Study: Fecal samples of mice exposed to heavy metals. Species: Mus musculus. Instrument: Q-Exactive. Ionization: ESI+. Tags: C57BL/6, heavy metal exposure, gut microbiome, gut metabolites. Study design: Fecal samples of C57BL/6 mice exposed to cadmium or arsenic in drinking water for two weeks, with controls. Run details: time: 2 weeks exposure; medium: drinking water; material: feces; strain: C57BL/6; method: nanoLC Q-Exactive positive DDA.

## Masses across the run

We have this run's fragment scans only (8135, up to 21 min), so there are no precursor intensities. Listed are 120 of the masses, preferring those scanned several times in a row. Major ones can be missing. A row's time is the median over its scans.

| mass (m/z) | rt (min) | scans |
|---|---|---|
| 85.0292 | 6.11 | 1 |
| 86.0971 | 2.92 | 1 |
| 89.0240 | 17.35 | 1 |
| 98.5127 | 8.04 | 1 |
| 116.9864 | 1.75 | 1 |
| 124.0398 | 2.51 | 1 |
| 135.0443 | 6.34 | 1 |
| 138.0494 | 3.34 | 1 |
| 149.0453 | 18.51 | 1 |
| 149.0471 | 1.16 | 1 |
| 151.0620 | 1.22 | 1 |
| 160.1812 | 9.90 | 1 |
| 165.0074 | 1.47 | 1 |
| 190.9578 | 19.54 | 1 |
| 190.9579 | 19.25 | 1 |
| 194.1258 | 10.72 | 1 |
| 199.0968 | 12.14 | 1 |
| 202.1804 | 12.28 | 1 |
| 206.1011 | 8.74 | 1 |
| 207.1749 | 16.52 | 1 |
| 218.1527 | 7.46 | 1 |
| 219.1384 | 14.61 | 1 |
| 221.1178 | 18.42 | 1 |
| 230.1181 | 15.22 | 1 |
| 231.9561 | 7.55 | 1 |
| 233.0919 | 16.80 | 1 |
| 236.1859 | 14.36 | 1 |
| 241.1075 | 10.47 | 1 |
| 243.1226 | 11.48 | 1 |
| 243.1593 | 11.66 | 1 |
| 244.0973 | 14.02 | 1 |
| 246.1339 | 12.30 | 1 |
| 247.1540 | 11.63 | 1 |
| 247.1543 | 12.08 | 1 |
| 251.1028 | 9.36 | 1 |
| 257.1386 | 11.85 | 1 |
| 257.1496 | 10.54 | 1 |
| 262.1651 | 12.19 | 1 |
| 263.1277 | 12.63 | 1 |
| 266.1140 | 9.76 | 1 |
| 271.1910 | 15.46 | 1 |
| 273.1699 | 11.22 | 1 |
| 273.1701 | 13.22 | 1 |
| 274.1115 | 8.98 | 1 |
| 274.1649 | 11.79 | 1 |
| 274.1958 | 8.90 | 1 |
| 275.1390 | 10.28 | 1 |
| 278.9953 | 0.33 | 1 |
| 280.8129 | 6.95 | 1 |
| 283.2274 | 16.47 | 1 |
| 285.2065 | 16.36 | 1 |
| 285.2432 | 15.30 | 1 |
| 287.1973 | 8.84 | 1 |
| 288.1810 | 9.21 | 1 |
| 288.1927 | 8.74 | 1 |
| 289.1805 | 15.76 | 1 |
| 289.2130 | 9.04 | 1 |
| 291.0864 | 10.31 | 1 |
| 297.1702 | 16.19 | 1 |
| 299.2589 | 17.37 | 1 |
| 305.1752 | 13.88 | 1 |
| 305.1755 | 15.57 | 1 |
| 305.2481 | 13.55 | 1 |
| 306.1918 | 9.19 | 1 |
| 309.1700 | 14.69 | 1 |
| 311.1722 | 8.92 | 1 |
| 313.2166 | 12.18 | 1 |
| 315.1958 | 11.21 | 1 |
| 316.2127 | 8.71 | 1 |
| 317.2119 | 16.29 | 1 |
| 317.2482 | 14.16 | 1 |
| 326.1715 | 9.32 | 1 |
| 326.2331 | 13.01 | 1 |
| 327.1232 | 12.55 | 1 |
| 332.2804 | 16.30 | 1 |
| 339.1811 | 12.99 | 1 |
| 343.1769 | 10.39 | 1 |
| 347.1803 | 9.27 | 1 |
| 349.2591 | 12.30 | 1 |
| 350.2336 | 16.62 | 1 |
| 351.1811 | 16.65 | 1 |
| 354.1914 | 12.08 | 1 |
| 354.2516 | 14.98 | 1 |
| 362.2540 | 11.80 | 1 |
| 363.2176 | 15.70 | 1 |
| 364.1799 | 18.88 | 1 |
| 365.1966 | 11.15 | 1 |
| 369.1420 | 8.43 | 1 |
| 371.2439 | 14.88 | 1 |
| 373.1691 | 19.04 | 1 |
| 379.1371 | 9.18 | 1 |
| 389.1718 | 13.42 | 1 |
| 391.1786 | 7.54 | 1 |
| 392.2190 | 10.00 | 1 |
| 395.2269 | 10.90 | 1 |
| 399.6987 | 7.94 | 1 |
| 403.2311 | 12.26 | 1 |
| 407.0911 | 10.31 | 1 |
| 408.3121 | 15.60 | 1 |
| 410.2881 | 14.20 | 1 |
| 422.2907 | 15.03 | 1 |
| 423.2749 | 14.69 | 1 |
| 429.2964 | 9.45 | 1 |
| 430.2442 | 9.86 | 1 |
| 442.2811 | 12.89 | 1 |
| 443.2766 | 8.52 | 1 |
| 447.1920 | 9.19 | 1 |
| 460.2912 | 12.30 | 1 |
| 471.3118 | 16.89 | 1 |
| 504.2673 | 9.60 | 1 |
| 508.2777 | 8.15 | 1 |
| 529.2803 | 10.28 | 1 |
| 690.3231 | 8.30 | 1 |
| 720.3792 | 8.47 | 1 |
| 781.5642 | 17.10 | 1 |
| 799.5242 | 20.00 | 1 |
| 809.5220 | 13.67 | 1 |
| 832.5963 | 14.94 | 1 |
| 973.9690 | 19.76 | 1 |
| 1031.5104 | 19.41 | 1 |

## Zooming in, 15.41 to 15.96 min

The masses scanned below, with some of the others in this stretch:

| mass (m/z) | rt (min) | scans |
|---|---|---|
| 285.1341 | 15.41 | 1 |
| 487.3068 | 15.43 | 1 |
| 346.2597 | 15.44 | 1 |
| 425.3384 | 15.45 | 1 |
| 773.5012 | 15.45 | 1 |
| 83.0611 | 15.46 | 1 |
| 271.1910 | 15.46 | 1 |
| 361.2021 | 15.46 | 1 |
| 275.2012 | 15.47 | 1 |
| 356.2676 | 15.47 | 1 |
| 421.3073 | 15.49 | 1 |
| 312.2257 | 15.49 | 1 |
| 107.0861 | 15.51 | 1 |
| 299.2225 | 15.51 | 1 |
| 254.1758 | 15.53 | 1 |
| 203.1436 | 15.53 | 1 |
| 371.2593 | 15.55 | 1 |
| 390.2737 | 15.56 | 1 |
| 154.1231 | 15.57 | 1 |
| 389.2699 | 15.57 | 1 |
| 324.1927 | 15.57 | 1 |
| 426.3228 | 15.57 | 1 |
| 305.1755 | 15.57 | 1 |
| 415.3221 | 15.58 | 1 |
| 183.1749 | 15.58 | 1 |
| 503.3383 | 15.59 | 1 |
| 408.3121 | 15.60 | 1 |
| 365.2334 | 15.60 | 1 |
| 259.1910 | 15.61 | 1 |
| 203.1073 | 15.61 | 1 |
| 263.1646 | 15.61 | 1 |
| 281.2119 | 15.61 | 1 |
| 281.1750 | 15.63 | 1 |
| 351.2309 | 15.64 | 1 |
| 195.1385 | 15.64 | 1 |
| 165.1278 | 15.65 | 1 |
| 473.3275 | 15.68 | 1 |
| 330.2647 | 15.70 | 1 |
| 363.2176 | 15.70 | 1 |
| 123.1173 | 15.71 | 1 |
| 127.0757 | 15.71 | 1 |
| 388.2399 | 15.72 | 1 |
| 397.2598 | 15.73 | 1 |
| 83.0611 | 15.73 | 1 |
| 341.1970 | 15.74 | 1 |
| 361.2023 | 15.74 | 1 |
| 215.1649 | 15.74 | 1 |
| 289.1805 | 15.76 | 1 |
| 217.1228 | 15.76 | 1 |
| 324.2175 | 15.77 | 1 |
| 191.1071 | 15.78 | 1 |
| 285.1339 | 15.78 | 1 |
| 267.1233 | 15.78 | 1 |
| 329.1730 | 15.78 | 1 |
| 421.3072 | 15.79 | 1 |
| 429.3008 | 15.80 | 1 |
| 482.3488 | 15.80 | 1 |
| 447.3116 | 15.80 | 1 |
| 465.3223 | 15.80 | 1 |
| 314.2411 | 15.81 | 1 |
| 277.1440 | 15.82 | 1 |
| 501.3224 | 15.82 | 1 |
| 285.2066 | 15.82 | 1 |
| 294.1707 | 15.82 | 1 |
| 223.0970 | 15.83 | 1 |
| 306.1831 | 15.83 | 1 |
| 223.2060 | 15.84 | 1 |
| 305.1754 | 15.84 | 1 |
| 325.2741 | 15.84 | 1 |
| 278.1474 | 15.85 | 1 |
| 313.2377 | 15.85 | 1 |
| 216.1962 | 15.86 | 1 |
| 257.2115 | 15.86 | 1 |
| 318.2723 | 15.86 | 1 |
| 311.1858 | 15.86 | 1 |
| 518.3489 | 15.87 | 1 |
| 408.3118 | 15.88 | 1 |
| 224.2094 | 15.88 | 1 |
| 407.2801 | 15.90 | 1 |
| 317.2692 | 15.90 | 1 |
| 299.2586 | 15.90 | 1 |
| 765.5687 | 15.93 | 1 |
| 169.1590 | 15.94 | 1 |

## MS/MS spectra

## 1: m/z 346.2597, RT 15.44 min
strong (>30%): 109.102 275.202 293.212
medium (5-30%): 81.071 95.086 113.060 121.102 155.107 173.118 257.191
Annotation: A weak lead: FA 18:2;O3, C18H32O5, [M+NH4]+.
Assigned peaks:
  81.071 C6H9+
  95.086 C7H11+
  109.102 C8H13+
  113.060 C6H9O2+
  121.102 C9H13+
  155.107 C9H15O2+
  173.118 C9H17O3+
  257.191 C18H25O+
  275.202 C18H27O2+
  293.212 C18H29O3+

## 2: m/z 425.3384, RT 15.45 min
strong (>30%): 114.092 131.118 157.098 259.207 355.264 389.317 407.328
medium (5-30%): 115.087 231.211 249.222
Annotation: Tentative composition C24H45N2O4+.
Assigned peaks:
  114.092 C6H12NO+
  115.087 C5H11N2O+
  131.118 C6H15N2O+
  157.098 C7H13N2O2+
  231.211 C17H27+
  249.222 C17H29O+
  389.317 C24H41N2O2+
  407.328 C24H43N2O3+

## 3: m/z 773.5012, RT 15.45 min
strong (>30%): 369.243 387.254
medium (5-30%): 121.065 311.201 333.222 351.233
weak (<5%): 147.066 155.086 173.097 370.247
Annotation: Tentative composition C48H69O8+.
Assigned peaks:
  121.065 C8H9O+
  311.201 C21H27O2+
  333.222 C24H29O+
  351.233 C24H31O2+
  369.243 C24H33O3+
  387.254 C24H35O4+

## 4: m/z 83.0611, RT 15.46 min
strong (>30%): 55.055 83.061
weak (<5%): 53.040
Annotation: Ion C4H7N2+, likely [M+H]+ of C4H6N2; structure open.

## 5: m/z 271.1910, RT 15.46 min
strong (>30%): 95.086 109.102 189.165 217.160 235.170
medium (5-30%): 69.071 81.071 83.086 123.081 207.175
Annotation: Ion C15H27O4+, likely [M+H]+ of C15H26O4; structure open. Class: Fatty Acyls.
Assigned peaks:
  69.071 C5H9+
  81.071 C6H9+
  83.086 C6H11+
  95.086 C7H11+
  109.102 C8H13+
  123.081 C8H11O+
  189.165 C14H21+
  207.175 C14H23O+
  217.160 C15H21O+
  235.170 C15H23O2+

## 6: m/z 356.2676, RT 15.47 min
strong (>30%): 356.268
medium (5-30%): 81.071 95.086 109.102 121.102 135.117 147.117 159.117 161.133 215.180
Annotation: The ion is C24H35O2+. Class: Steroids and steroid derivatives. What was isolated is the M+1 isotope of that ion.

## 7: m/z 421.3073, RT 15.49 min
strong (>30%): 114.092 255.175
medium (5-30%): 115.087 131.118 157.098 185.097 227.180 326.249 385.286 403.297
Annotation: Ion C24H41N2O4+, likely [M+H]+ of C24H40N2O4; structure open. This scan alone may not settle the call.
Assigned peaks:
  114.092 C6H12NO+
  115.087 C5H11N2O+
  131.118 C6H15N2O+
  157.098 C7H13N2O2+
  185.097 C13H13O+
  227.180 C17H23+
  326.249 C22H32NO+
  385.286 C24H37N2O2+
  403.297 C24H39N2O3+

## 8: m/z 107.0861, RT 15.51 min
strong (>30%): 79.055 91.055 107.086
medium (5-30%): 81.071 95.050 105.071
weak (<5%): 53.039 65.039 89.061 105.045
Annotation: Tentative composition C8H11+.
Assigned peaks:
  79.055 C6H7+
  81.071 C6H9+
  91.055 C7H7+
  107.086 C8H11+ precursor

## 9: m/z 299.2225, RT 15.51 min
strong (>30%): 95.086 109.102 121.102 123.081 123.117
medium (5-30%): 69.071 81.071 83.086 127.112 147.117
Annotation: Ion C17H31O4+, likely [M+H]+ of C17H30O4; structure open.
Assigned peaks:
  69.071 C5H9+
  81.071 C6H9+
  83.086 C6H11+
  95.086 C7H11+
  109.102 C8H13+
  121.102 C9H13+
  123.081 C8H11O+
  123.117 C9H15+
  127.112 C8H15O+
  147.117 C11H15+

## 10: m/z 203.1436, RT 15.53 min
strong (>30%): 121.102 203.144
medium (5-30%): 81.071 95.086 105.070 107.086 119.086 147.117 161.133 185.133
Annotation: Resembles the [M+H-H2O]+ spectrum of 1-methyl-4-(6-methylhept-5-en-2-yl)-2,3-dioxabicyclo[2.2.2]oct-5-ene (CC(C)=CCCC(C)C12C=CC(C)(CC1)OO2, m/z 219.1743); the precursor differs by -CH4. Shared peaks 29, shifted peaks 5. That gives C14H19O+. The scaffold is a hypothesis.
Assigned peaks:
  81.071 C6H9+
  95.086 C7H11+
  105.070 C8H9+
  107.086 C8H11+
  119.086 C9H11+
  121.102 C9H13+
  147.117 C11H15+
  161.133 C12H17+
  185.133 C14H17+
  203.144 C14H19O+ precursor

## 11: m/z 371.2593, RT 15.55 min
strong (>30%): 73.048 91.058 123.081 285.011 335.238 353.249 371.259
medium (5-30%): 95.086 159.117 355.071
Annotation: Ion C24H35O3+, likely [M+H-2H2O]+ of C24H38O5; structure open. Class: Steroids and steroid derivatives.
Assigned peaks:
  95.086 C7H11+
  123.081 C8H11O+
  159.117 C12H15+
  335.238 C24H31O+
  353.249 C24H33O2+
  371.259 C24H35O3+ precursor

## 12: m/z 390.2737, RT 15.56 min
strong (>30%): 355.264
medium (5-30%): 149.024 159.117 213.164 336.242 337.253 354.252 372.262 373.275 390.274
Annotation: The ion is C24H37O4+. What was isolated is the M+1 isotope of that ion.

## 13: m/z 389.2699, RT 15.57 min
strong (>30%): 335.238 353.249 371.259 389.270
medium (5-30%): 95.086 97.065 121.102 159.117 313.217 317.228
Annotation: Likely 7alpha-hydroxy-3-oxochol-4-en-24-oate, CC(CCC(=O)O)C1CCC2C3C(O)CC4=CC(=O)CCC4(C)C3CCC12C or a close isomer (C24H36O4, [M+H]+).
Candidates for C24H36O4 [M+H]+, with the chance of each:
  7alpha-hydroxy-3-oxochol-4-en-24-oate, CC(CCC(=O)O)C1CCC2C3C(O)CC4=CC(=O)CCC4(C)C3CCC12C 43%
  6beta-Hydroxy-3-oxochol-4-en-24-oic Acid, CC(CCC(=O)O)C1CCC2C3CC(O)C4=CC(=O)CCC4(C)C3CCC12C 5%
  CC(CCC(=O)O)C1CCC2C3CCC4=CC(=O)CCC4(C)C3(O)CCC12C 4%
  none of these 48%
Assigned peaks:
  95.086 C7H11+
  97.065 C6H9O+
  121.102 C9H13+
  159.117 C12H15+
  313.217 C21H29O2+
  317.228 C24H29+
  335.238 C24H31O+
  353.249 C24H33O2+
  371.259 C24H35O3+
  389.270 C24H37O4+ precursor

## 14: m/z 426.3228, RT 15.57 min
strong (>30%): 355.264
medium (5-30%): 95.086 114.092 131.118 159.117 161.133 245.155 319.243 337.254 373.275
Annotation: The ion is C24H44NO5+. Class: Steroids and steroid derivatives.
Assigned peaks:
  95.086 C7H11+
  159.117 C12H15+
  161.133 C12H17+
  337.254 C24H33O+
  355.264 C24H35O2+
  373.275 C24H37O3+

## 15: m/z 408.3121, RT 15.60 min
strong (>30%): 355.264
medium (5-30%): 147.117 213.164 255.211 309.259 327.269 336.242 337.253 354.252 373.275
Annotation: Tentatively 7alpha-hydroxy-3-oxo-5beta-cholan-24-oate, CC(CCC(=O)O)C1CCC2C3C(O)CC4CC(=O)CCC4(C)C3CCC12C or a related isomer (C24H38O4, [M+NH4]+). Class: Steroids and steroid derivatives.
Assigned peaks:
  147.117 C11H15+
  213.164 C16H21+
  309.259 C23H33+
  327.269 C23H35O+
  337.253 C24H33O+
  355.264 C24H35O2+
  373.275 C24H37O3+

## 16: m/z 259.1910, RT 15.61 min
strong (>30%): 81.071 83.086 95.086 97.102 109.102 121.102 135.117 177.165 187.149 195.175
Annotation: Likely Tetradecanedioic acid, O=C(O)CCCCCCCCCCCCC(=O)O or a close isomer (C14H26O4, [M+H]+). Class: Fatty Acyls.
Assigned peaks:
  81.071 C6H9+
  83.086 C6H11+
  95.086 C7H11+
  97.102 C7H13+
  109.102 C8H13+
  121.102 C9H13+
  135.117 C10H15+
  177.165 C13H21+
  187.149 C14H19+
  195.175 C13H23O+

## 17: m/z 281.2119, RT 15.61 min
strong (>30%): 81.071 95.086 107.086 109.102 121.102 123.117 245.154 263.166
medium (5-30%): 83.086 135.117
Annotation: The ion is C17H29O3+.
Assigned peaks:
  81.071 C6H9+
  83.086 C6H11+
  95.086 C7H11+
  107.086 C8H11+
  109.102 C8H13+
  121.102 C9H13+
  123.117 C9H15+
  135.117 C10H15+

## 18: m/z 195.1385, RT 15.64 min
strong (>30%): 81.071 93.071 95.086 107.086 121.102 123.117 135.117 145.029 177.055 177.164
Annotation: The ion is C12H19O2+.
Assigned peaks:
  81.071 C6H9+
  93.071 C7H9+
  95.086 C7H11+
  107.086 C8H11+
  121.102 C9H13+
  123.117 C9H15+
  135.117 C10H15+

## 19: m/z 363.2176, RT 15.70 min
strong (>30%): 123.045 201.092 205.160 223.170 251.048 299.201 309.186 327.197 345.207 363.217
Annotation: Ion C21H31O5+, likely [M+H]+ of C21H30O5; structure open. Class: Prenol lipids.
Candidates for C21H30O5 [M+H]+, with the chance of each:
  Tricycloalternarene K, CC(CCCC(C)C1=CCC2(C)OC3=C(CC12)C(=O)CCC3O)C(=O)O 8%
  CC(CCCC(C)C1=CCC2(C)OC3=C(CC12)C(=O)C(O)CC3)C(=O)O 4%
  CC(C=O)=CCCC(C)C1=CCC(C)(O)C1CC1=C(O)CCC(O)C1=O 3%
  none of these 85%
Assigned peaks:
  123.045 C7H7O2+
  201.092 C13H13O2+
  205.160 C14H21O+
  223.170 C14H23O2+
  299.201 C20H27O2+
  309.186 C21H25O2+
  327.197 C21H27O3+
  345.207 C21H29O4+
  363.217 C21H31O5+ precursor

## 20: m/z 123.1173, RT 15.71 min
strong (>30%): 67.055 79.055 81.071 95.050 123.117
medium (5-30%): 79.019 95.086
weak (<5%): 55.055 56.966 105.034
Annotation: The ion is C9H15+. This scan alone may not settle the call.
Assigned peaks:
  67.055 C5H7+
  79.055 C6H7+
  81.071 C6H9+
  95.086 C7H11+
  123.117 C9H15+ precursor

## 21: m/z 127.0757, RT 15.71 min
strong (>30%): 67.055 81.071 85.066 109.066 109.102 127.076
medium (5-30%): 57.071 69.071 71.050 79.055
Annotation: Ion C7H11O2+, likely [M+H]+ of C7H10O2; structure open.
Assigned peaks:
  57.071 C4H9+
  67.055 C5H7+
  69.071 C5H9+
  71.050 C4H7O+
  79.055 C6H7+
  81.071 C6H9+
  85.066 C5H9O+
  109.066 C7H9O+
  127.076 C7H11O2+ precursor

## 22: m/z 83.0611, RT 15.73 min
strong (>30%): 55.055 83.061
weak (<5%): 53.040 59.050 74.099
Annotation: Ion C4H7N2+, likely [M+H]+ of C4H6N2; structure open.

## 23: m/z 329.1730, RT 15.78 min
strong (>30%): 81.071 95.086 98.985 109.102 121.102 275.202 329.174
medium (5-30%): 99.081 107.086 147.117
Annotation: Ion C18H26NaO4+, likely [M+Na]+ of C18H26O4; structure open. This ion alone may not settle the call.
Assigned peaks:
  81.071 C6H9+
  95.086 C7H11+
  99.081 C6H11O+
  107.086 C8H11+
  109.102 C8H13+
  121.102 C9H13+
  147.117 C11H15+
  329.174 C18H26NaO4+ precursor

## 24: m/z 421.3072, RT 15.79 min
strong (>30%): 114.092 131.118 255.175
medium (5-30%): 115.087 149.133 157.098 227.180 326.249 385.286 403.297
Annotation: Ion C24H41N2O4+, likely [M+H]+ of C24H40N2O4; structure open. This scan alone may not settle the call.
Assigned peaks:
  114.092 C6H12NO+
  115.087 C5H11N2O+
  131.118 C6H15N2O+
  149.133 C11H17+
  157.098 C7H13N2O2+
  227.180 C17H23+
  326.249 C22H32NO+
  385.286 C24H37N2O2+
  403.297 C24H39N2O3+

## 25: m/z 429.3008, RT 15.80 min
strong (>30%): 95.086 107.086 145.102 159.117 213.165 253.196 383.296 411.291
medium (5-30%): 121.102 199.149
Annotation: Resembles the [M+H-2H2O]+ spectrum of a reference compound (COC(=O)C(C)=CCCC(C)C1CCC2C3C(O)CC4CC(O)CCC4(C)C3CC(O)C12C, m/z 427.3207); the precursor differs by +O -CH2. (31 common, 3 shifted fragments) That gives C27H41O4+. Treat the relationship as a lead only.
Assigned peaks:
  95.086 C7H11+
  107.086 C8H11+
  121.102 C9H13+
  145.102 C11H13+
  159.117 C12H15+
  199.149 C15H19+
  213.165 C16H21+
  253.196 C19H25+
  411.291 C27H39O3+

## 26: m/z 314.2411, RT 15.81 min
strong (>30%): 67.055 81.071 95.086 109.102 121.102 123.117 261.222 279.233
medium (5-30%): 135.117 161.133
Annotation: Tentative composition C18H33O4+. What was isolated is the M+1 isotope of that ion.

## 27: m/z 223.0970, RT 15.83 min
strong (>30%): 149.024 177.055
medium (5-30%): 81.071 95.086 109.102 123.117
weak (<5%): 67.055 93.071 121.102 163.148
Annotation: Diethyl phthalate, CCOC(=O)c1ccccc1C(=O)OCC or a close isomer (C12H14O4, [M+H]+). Class: Benzene and substituted derivatives.
Candidates for C12H14O4 [M+H]+, with the chance of each:
  Diethyl phthalate, CCOC(=O)c1ccccc1C(=O)OCC 41%
  none of these 59%
Assigned peaks:
  67.055 C5H7+
  81.071 C6H9+
  95.086 C7H11+
  109.102 C8H13+
  121.102 C9H13+
  123.117 C9H15+
  149.024 C8H5O3+
  177.055 C10H9O3+

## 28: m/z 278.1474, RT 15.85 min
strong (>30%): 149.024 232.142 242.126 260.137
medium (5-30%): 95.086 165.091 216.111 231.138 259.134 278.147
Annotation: The ion is C16H21O4+. What was isolated is the M+1 isotope of that ion.

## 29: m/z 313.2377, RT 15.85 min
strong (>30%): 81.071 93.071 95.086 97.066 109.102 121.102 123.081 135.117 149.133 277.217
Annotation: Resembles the [M+H]+ spectrum of FA 18:3;O (m/z 295.2268); the precursor differs by +H2O. 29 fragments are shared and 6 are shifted. That gives C18H33O4+. Most simply water added: a hydrated form, or a less dehydrated ion of the same compound, position undetermined. The formula is firmer than the structure.
Assigned peaks:
  81.071 C6H9+
  93.071 C7H9+
  95.086 C7H11+
  97.066 C6H9O+
  109.102 C8H13+
  121.102 C9H13+
  123.081 C8H11O+
  135.117 C10H15+
  149.133 C11H17+
  277.217 C18H29O2+

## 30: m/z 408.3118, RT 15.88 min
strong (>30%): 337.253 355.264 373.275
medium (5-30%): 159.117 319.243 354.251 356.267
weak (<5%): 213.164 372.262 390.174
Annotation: Tentatively 7alpha-hydroxy-3-oxo-5beta-cholan-24-oate, CC(CCC(=O)O)C1CCC2C3C(O)CC4CC(=O)CCC4(C)C3CCC12C or a related isomer (C24H38O4, [M+NH4]+).
Assigned peaks:
  159.117 C12H15+
  213.164 C16H21+
  319.243 C24H31+
  337.253 C24H33O+
  355.264 C24H35O2+
  373.275 C24H37O3+

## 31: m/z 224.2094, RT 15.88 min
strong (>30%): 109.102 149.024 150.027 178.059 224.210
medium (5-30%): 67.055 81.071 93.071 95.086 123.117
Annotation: The ion is C15H27O+. What was isolated is the M+1 isotope of that ion.

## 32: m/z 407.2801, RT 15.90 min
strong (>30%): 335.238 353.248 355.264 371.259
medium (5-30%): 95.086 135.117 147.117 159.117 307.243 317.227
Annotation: Ion C24H39O5+, likely [M+H]+ of C24H38O5; structure open. Class: Steroids and steroid derivatives.
Candidates for C24H38O5 [M+H]+, with the chance of each:
  3-Dehydrocholic acid, CC(CCC(=O)O)C1CCC2C3C(O)CC4CC(=O)CCC4(C)C3CC(O)C12C 18%
  6alpha,7alpha-Dihydroxy-3-oxo-5beta-cholan-24-oic Acid, CC(CCC(=O)O)C1CCC2C3C(O)C(O)C4CC(=O)CCC4(C)C3CCC12C 8%
  CC(CCC(=O)O)C1CCC2C3C(O)CC4CC(O)CCC4(C)C3C(=O)CC12C 4%
  CC(CCC(=O)O)C1CC(=O)C2C3CCC4CC(O)CCC4(C)C3CC(O)C12C 3%
  none of these 67%
Assigned peaks:
  95.086 C7H11+
  135.117 C10H15+
  147.117 C11H15+
  159.117 C12H15+
  307.243 C23H31+
  317.227 C24H29+
  335.238 C24H31O+
  353.248 C24H33O2+
  371.259 C24H35O3+

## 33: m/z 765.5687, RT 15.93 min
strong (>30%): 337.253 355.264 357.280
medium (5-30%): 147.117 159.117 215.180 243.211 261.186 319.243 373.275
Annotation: Tentative composition C48H77O7+. This ion alone may not settle the call.
Assigned peaks:
  147.117 C11H15+
  159.117 C12H15+
  215.180 C16H23+
  243.211 C18H27+
  261.186 C17H25O2+
  319.243 C24H31+
  337.253 C24H33O+
  355.264 C24H35O2+
  357.280 C24H37O2+
  373.275 C24H37O3+

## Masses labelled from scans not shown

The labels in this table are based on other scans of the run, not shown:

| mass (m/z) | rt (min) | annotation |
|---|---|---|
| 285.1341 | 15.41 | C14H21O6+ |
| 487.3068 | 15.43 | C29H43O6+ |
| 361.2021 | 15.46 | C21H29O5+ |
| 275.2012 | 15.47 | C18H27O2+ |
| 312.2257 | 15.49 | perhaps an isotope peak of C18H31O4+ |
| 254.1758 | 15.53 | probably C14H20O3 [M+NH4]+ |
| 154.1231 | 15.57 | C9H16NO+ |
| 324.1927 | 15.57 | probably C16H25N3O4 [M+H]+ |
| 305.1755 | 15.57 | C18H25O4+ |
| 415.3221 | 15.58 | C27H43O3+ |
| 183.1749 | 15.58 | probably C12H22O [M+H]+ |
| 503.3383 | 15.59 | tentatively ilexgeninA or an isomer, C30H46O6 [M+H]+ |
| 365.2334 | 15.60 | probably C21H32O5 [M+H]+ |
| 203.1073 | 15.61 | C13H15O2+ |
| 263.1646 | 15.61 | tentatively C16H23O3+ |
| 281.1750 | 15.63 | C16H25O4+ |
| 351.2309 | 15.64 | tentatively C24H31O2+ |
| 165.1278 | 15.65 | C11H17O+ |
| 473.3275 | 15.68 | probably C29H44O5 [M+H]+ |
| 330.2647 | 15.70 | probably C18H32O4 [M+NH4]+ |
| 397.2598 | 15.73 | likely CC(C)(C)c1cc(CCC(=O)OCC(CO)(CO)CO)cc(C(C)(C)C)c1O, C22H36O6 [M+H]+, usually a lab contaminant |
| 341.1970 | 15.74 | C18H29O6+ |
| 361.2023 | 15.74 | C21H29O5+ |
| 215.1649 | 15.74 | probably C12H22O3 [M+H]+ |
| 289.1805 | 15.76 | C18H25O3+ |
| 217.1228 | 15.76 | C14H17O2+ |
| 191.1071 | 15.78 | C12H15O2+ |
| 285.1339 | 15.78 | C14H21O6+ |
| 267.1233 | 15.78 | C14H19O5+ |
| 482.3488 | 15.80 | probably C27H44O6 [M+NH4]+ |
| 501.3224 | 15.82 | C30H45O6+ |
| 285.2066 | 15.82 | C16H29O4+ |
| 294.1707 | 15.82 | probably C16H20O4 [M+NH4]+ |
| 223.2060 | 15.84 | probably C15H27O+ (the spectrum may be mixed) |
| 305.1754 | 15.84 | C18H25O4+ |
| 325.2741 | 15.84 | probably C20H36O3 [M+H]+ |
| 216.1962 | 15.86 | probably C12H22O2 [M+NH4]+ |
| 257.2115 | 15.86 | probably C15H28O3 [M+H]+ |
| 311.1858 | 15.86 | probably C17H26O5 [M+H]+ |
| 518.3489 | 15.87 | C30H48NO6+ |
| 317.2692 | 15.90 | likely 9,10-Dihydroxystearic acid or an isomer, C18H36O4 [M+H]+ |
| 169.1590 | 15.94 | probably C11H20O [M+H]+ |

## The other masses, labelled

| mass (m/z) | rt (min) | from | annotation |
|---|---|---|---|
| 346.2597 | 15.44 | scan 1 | tentatively FA 18:2;O3, C18H32O5 [M+NH4]+ |
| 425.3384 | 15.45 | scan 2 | tentatively C24H45N2O4+ |
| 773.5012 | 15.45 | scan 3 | tentatively C48H69O8+ |
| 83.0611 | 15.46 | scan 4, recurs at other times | probably C4H6N2 [M+H]+ (perhaps background, or a peak's tail) |
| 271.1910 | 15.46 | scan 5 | probably C15H26O4 [M+H]+ |
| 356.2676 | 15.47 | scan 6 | perhaps an isotope peak of C24H35O2+ |
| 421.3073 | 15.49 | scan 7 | probably C24H40N2O4 [M+H]+ |
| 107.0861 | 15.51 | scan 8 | tentatively C8H11+ |
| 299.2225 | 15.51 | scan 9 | probably C17H30O4 [M+H]+ |
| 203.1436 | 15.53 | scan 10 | C14H19O+ |
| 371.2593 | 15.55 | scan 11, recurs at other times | probably C24H38O5 [M+H-2H2O]+ (perhaps background, or a peak's tail) |
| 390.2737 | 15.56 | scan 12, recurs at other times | perhaps an isotope peak of C24H37O4+ (perhaps background, or a peak's tail) |
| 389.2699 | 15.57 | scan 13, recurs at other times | likely 7alpha-hydroxy-3-oxochol-4-en-24-oate or an isomer, C24H36O4 [M+H]+ (perhaps background, or a peak's tail) |
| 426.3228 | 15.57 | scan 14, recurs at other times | C24H44NO5+ (perhaps background, or a peak's tail) |
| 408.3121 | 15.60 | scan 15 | tentatively 7alpha-hydroxy-3-oxo-5beta-cholan-24-oate or an isomer, C24H38O4 [M+NH4]+ |
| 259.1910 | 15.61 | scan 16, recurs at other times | likely Tetradecanedioic acid or an isomer, C14H26O4 [M+H]+ (perhaps background, or a peak's tail) |
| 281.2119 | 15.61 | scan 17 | C17H29O3+ |
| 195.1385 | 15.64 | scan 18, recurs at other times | C12H19O2+ (perhaps background, or a peak's tail) |
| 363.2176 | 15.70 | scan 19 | probably C21H30O5 [M+H]+ |
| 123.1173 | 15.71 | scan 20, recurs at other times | probably C9H15+ (perhaps background, or a peak's tail) |
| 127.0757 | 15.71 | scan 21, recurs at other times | probably C7H10O2 [M+H]+ (perhaps background, or a peak's tail) |
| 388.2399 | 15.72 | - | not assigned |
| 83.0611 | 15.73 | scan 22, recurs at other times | probably C4H6N2 [M+H]+ (perhaps background, or a peak's tail) |
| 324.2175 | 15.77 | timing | probably [M+NH4]+ of the molecule that gives 329.1730 (C18H26O4) |
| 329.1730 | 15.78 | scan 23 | probably C18H26O4 [M+Na]+ |
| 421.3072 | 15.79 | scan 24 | probably C24H40N2O4 [M+H]+ |
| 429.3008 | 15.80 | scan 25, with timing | probably [M+H-2H2O]+ of the molecule that gives 482.3488 (C27H44O6) |
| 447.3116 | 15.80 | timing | probably [M+H-H2O]+ of the molecule that gives 482.3488 (C27H44O6) |
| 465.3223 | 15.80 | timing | probably [M+H]+ of the molecule that gives 482.3488 (C27H44O6) |
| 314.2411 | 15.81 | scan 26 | perhaps an isotope peak of C18H33O4+ |
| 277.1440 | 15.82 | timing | probably [M+H]+ of the molecule that gives 294.1707 (C16H20O4) |
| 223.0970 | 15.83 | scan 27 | Diethyl phthalate or an isomer, C12H14O4 [M+H]+, usually a lab contaminant |
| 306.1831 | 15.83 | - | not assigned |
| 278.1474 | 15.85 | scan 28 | perhaps an isotope peak of C16H21O4+ |
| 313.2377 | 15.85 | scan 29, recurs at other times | C18H33O4+ (perhaps background, or a peak's tail) |
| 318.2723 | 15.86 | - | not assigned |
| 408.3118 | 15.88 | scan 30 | tentatively 7alpha-hydroxy-3-oxo-5beta-cholan-24-oate or an isomer, C24H38O4 [M+NH4]+ |
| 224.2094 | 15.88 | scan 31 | perhaps an isotope peak of C15H27O+ |
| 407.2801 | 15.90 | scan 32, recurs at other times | probably C24H38O5 [M+H]+ (perhaps background, or a peak's tail) |
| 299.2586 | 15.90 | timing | probably [M+H-H2O]+ of the molecule that gives 317.2692 (likely 9,10-Dihydroxystearic acid or an isomer) |
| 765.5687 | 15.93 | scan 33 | tentatively C48H77O7+ |

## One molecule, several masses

- At 15.78 min, 2 masses probably come from one molecule, C18H26O4: 329.1730 [M+Na]+ and 324.2175 [M+NH4]+.
- At 15.80 min, 4 masses probably come from one molecule, C27H44O6: 482.3488 [M+NH4]+, 465.3223 [M+H]+, 447.3116 [M+H-H2O]+ and 429.3008 [M+H-2H2O]+.
- At 15.82 min, 2 masses probably come from one molecule, C16H20O4: 294.1707 [M+NH4]+ and 277.1440 [M+H]+.
- At 15.90 min, 2 masses probably come from one molecule, likely 9,10-Dihydroxystearic acid or an isomer (C18H36O4): 317.2692 [M+H]+ and 299.2586 [M+H-H2O]+.